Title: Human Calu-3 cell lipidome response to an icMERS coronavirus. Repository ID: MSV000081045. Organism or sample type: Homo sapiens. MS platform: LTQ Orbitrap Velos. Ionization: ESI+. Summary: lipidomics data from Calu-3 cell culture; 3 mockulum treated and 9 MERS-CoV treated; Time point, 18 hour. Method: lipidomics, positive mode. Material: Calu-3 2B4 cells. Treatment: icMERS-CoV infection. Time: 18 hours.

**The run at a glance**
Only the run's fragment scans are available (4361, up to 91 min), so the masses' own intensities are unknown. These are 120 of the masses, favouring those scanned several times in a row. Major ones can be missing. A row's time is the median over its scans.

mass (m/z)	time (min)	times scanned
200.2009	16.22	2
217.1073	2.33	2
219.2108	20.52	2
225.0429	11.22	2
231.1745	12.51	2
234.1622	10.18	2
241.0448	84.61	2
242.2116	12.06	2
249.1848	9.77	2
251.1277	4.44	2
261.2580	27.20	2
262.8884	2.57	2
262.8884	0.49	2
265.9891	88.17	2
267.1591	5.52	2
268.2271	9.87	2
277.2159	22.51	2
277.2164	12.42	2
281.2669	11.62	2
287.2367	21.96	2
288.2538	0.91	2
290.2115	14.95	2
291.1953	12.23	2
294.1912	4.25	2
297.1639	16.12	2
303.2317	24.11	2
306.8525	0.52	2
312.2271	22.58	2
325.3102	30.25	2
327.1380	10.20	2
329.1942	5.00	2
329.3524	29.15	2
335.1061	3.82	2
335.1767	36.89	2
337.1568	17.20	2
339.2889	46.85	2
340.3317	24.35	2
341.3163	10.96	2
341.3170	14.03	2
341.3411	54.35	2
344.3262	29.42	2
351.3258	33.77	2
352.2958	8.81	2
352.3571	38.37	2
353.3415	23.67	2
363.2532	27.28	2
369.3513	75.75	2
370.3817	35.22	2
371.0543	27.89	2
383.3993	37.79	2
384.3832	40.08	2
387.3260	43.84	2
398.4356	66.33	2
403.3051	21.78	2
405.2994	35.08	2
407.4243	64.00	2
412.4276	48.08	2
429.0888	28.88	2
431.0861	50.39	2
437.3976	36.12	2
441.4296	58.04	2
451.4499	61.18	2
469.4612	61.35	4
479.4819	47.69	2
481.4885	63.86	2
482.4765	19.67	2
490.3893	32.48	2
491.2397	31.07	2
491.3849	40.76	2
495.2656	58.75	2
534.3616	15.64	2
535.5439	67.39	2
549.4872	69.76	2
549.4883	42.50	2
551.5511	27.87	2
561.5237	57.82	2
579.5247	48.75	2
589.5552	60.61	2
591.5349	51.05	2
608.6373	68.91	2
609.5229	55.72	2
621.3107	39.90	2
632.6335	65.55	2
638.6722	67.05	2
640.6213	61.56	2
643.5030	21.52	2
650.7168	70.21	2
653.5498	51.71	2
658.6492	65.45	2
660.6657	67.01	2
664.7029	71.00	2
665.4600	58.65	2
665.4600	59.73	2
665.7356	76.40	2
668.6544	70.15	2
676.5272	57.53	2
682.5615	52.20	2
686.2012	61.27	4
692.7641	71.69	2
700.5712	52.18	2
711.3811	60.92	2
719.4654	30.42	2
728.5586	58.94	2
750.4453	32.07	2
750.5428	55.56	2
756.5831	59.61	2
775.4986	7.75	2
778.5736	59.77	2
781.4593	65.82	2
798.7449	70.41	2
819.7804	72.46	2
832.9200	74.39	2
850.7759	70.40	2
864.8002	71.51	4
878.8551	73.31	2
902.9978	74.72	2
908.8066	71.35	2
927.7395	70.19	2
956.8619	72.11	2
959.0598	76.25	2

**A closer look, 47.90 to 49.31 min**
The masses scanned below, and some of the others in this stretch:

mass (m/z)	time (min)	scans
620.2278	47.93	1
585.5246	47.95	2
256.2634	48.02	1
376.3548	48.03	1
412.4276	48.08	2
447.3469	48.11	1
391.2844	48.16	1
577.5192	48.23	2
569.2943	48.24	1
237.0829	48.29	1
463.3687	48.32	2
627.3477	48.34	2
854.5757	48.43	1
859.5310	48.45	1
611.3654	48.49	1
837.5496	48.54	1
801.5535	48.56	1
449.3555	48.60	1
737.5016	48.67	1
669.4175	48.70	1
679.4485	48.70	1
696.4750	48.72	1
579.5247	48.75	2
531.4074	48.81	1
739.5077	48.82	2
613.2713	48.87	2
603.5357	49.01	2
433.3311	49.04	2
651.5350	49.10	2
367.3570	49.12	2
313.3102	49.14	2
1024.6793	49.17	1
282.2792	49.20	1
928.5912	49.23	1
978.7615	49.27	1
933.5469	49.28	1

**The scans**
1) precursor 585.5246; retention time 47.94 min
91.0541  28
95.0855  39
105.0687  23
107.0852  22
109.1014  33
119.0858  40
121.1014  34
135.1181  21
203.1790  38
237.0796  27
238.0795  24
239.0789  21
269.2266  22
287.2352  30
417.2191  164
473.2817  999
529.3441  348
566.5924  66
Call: Tentative composition C39H69O3+. This scan alone may not settle the call. Much of the strong signal is not assigned to this ion.

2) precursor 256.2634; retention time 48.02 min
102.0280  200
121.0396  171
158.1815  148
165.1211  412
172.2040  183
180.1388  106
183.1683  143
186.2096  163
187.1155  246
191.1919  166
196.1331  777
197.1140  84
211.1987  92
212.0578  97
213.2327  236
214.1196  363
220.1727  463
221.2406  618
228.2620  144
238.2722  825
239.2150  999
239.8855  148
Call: Tentative composition C16H34NO+.

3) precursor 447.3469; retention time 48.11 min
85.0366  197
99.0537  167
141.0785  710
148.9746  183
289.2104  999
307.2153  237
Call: Tentative composition C28H47O4+. This scan alone may not settle the call. Much of the strong signal is not assigned to this ion.

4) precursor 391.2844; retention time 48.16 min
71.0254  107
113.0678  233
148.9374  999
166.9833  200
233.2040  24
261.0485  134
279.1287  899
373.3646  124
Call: Tentative composition C24H39O4+. This scan alone may not settle the call. Much of the strong signal is not assigned to this ion.

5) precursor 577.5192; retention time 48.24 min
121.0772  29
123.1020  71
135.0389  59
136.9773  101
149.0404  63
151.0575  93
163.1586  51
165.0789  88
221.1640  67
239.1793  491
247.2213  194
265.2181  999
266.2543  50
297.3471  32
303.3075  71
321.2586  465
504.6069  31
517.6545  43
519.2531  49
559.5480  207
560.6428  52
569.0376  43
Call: The ion is C37H69O4+. This scan alone may not settle the call.

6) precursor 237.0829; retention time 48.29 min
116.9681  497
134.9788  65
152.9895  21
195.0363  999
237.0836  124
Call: Reads as inorganic or metal-containing ion. Confidence 0.93.

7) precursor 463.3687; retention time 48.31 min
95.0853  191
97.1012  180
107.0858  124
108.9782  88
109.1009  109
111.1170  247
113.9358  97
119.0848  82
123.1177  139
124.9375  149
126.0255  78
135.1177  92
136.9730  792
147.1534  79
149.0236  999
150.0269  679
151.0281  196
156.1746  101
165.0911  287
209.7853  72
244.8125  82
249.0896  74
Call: By mass alone: 156.1746 C10H22N+, 111.1170 C8H15+, 109.1009 C8H13+, 107.0858 C8H11+, 97.1012 C7H13+, 95.0853 C7H11+.

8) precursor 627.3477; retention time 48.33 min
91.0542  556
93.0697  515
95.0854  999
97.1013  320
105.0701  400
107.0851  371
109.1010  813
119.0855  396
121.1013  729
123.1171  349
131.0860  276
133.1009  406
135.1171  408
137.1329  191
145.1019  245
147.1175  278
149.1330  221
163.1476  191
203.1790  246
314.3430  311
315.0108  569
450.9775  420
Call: Tentative formulas, best first: C31H51N2O11+ 0.13. By mass alone: 163.1476 C12H19+, 149.1330 C11H17+, 147.1175 C11H15+, 145.1019 C11H13+, 137.1329 C10H17+, 135.1171 C10H15+, 133.1009 C10H13+, 131.0860 C10H11+, 123.1171 C9H15+, 121.1013 C9H13+, 119.0855 C9H11+, 109.1010 C8H13+, 107.0851 C8H11+, 105.0701 C8H9+, 97.1013 C7H13+, 95.0854 C7H11+, 93.0697 C7H9+, 91.0542 C7H7+. Often a marker: 91.0542 (benzyl or tropylium); isomers are possible.

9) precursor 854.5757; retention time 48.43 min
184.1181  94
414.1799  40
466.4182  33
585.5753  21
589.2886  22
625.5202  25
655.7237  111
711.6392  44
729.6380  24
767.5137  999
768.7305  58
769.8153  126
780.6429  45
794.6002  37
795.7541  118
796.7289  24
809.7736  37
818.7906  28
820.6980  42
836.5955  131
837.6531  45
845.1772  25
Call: Tentative composition C43H85NO13P+. This scan alone may not settle the call.

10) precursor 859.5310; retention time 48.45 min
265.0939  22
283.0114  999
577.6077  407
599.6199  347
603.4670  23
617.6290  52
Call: Tentative composition C43H81NaO13P+. This scan alone may not settle the call.

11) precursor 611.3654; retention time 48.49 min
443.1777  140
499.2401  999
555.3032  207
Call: Tentative composition C40H52O3P+. Confidence 0.66. Likely class: Benzene and substituted derivatives.
Candidates for C40H51O3P [M+H]+, with the chance of each: 10% CC(C)(C)c1ccc(OP(Oc2ccc(-c3ccccc3)cc2)Oc2ccc(C(C)(C)C)cc2C(C)(C)C)c(C(C)(C)C)c1 (in silico); 90% not listed
Assigned peaks: m/z 555.3032 C36H44O3P+; m/z 499.2401 C32H36O3P+; m/z 443.1777 C28H28O3P+

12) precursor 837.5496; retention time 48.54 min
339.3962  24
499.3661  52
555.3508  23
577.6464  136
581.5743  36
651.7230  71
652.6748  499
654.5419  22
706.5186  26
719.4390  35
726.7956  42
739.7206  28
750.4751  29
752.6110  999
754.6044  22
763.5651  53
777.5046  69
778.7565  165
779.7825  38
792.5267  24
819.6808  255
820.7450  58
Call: Tentative composition C43H82O13P+. Another ion of the same compound would help confirm this. Much of the strong signal is not assigned to this ion.

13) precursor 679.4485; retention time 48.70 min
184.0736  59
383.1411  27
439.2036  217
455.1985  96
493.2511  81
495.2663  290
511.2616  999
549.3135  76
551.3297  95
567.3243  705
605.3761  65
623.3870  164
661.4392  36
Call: Tentative composition C42H64O5P+. Confidence 0.53.
Candidates for C42H63O5P [M+H]+, with the chance of each: 14% CC(C)(C)c1ccc(OP(=O)(Oc2ccc(C(C)(C)C)cc2C(C)(C)C)Oc2ccc(C(C)(C)CO)cc2C(C)(C)C)c(C(C)(C)C)c1 (in silico); 86% not listed
Assigned peaks: m/z 623.3870 C38H56O5P+; m/z 605.3761 C38H54O4P+; m/z 567.3243 C34H48O5P+; m/z 551.3297 C34H48O4P+; m/z 549.3135 C34H46O4P+; m/z 511.2616 C30H40O5P+; m/z 495.2663 C30H40O4P+; m/z 493.2511 C30H38O4P+; m/z 455.1985 C26H32O5P+; m/z 439.2036 C26H32O4P+

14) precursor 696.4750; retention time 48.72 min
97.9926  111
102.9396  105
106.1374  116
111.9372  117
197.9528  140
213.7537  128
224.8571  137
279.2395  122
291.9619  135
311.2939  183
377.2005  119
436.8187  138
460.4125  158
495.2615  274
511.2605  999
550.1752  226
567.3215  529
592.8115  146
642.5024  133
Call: Tentative composition C42H67NO5P+. This scan alone may not settle the call.

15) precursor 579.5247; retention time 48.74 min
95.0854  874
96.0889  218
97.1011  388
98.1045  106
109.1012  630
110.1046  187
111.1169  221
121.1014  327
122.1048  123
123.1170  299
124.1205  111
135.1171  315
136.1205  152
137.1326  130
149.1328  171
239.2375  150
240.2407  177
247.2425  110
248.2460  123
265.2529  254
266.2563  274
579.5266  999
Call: Tentative formulas, best first: C39H67N2O+ 0.15. By mass alone: 149.1328 C11H17+, 137.1326 C10H17+, 135.1171 C10H15+, 123.1170 C9H15+, 121.1014 C9H13+, 111.1169 C8H15+, 109.1012 C8H13+, 97.1011 C7H13+, 95.0854 C7H11+.

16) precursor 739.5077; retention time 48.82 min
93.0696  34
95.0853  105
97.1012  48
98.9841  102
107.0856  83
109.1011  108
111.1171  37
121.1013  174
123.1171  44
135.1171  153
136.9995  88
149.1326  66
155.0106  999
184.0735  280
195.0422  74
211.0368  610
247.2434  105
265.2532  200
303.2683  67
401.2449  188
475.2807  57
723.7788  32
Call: By mass alone: 149.1326 C11H17+, 135.1171 C10H15+, 121.1013 C9H13+, 109.1011 C8H13+, 107.0856 C8H11+, 95.0853 C7H11+.

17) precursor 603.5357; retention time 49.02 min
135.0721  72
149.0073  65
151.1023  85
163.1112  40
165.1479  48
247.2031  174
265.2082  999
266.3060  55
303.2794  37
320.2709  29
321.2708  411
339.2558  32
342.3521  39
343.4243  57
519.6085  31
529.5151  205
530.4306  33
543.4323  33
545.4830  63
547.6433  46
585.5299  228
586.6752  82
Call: The ion is C39H71O4+. This scan alone may not settle the call.

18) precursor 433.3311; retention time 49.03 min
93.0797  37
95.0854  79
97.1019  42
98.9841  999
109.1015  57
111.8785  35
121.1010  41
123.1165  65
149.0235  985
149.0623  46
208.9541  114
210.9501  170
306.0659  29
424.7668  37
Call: Tentative composition C27H45O4+.

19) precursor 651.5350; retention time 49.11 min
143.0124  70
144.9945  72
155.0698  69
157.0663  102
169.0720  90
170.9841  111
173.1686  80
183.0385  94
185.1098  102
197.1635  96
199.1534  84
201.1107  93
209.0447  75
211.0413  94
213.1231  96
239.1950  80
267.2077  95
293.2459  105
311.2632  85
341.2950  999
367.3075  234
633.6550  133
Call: The ion is C43H71O4+. This scan alone may not settle the call. Much of the strong signal is not assigned to this ion.

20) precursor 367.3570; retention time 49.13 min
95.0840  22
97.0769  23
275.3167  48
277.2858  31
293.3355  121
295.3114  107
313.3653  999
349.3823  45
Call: Tentative composition C24H47O2+. This scan alone may not settle the call. Much of the strong signal is not assigned to this ion.

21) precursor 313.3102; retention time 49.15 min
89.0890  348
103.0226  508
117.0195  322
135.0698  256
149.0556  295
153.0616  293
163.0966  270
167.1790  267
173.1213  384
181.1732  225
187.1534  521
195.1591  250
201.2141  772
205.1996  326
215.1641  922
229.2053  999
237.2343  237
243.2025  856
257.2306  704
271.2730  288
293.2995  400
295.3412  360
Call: Tentative composition C20H41O2+. Much of the strong signal is not assigned to this ion.

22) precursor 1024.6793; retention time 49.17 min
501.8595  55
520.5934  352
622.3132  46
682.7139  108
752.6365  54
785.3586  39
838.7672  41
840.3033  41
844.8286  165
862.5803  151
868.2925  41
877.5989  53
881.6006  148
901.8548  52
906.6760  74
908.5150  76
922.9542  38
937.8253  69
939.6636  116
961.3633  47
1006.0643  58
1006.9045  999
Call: Tentative composition C52H98NO18+. This scan alone may not settle the call. Much of the strong signal is not assigned to this ion.

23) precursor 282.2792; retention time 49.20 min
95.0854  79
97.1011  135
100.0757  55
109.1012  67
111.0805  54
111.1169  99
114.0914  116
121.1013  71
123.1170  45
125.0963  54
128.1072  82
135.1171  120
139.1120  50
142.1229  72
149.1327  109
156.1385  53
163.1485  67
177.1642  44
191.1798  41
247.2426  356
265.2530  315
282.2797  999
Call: A weak lead: FA 18:1 amide, C18H35NO, [M+H]+. Confidence 0.61.
Assigned peaks: m/z 282.2797 C18H36NO+ precursor; m/z 265.2530 C18H33O+; m/z 247.2426 C18H31+; m/z 156.1385 C9H18NO+; m/z 149.1327 C11H17+; m/z 142.1229 C8H16NO+; m/z 139.1120 C9H15O+; m/z 135.1171 C10H15+; m/z 128.1072 C7H14NO+; m/z 125.0963 C8H13O+; m/z 123.1170 C9H15+; m/z 121.1013 C9H13+; m/z 114.0914 C6H12NO+; m/z 111.1169 C8H15+; m/z 111.0805 C7H11O+; m/z 109.1012 C8H13+; m/z 100.0757 C5H10NO+; m/z 97.1011 C7H13+; m/z 95.0854 C7H11+

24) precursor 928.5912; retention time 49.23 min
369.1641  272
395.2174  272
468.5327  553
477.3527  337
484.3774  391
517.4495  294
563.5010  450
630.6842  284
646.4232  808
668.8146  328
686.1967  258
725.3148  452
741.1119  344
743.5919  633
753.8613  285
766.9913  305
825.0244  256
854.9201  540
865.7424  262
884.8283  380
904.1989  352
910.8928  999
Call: Tentative composition C49H87NO13P+. Much of the strong signal is not assigned to this ion.

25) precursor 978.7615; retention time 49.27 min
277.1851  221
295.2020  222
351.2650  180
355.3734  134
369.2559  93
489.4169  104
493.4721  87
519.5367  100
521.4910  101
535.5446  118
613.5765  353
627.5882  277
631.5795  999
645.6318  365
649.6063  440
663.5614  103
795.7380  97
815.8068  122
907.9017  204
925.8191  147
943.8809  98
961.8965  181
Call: Tentative composition C57H104NO11+. This scan alone may not settle the call.

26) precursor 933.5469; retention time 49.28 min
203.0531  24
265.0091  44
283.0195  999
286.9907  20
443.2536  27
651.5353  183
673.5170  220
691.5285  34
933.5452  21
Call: Lipid PI 40:6 (C49H83O13P, [M+Na]+); chains and positions are not fixed. Confidence 0.98.
Assigned peaks: m/z 933.5452 C49H83NaO13P+ precursor; m/z 283.0195 C6H13NaO9P+; m/z 265.0091 C6H11NaO8P+

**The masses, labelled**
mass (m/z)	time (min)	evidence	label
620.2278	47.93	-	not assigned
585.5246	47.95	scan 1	tentatively C39H69O3+ (the spectrum may be mixed)
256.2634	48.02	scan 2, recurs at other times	tentatively C16H34NO+ (perhaps background, or a peak's tail)
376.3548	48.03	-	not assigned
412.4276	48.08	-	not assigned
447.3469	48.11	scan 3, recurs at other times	tentatively C28H47O4+ (the spectrum may be mixed) (perhaps background, or a peak's tail)
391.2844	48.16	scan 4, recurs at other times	tentatively C24H39O4+ (the spectrum may be mixed) (perhaps background, or a peak's tail)
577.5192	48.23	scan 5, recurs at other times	probably C37H69O4+ (perhaps background, or a peak's tail)
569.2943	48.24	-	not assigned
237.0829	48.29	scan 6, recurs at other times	probably an inorganic or metal-containing ion (perhaps background, or a peak's tail)
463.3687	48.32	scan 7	not assigned
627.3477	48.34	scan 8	not assigned
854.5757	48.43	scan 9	tentatively C43H85NO13P+
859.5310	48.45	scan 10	tentatively C43H81NaO13P+
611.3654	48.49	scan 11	tentatively C40H52O3P+
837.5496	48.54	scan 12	tentatively C43H82O13P+ (the spectrum may be mixed)
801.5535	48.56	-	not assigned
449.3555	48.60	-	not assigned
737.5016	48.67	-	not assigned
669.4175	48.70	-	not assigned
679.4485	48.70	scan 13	tentatively C42H64O5P+
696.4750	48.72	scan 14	tentatively C42H67NO5P+
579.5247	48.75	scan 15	not assigned
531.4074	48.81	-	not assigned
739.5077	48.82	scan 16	not assigned
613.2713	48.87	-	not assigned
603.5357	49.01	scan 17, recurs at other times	probably C39H71O4+ (perhaps background, or a peak's tail)
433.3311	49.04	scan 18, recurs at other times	tentatively C27H45O4+ (perhaps background, or a peak's tail)
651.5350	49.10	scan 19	probably C43H71O4+ (the spectrum may be mixed)
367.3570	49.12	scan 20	tentatively C24H47O2+ (the spectrum may be mixed)
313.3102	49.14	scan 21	tentatively C20H41O2+ (the spectrum may be mixed)
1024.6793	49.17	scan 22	tentatively C52H98NO18+ (the spectrum may be mixed)
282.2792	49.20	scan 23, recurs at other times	tentatively FA 18:1 amide, C18H35NO [M+H]+, usually a lab contaminant (perhaps background, or a peak's tail)
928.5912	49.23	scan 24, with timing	probably [M+NH4]+ of the molecule that gives 933.5469 (PI 40:6)
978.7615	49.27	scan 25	tentatively C57H104NO11+
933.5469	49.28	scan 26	PI 40:6, C49H83O13P [M+Na]+

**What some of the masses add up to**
- At 49.28 min, 2 masses probably come from one molecule, PI 40:6 (C49H83O13P): 933.5469 [M+Na]+ and 928.5912 [M+NH4]+.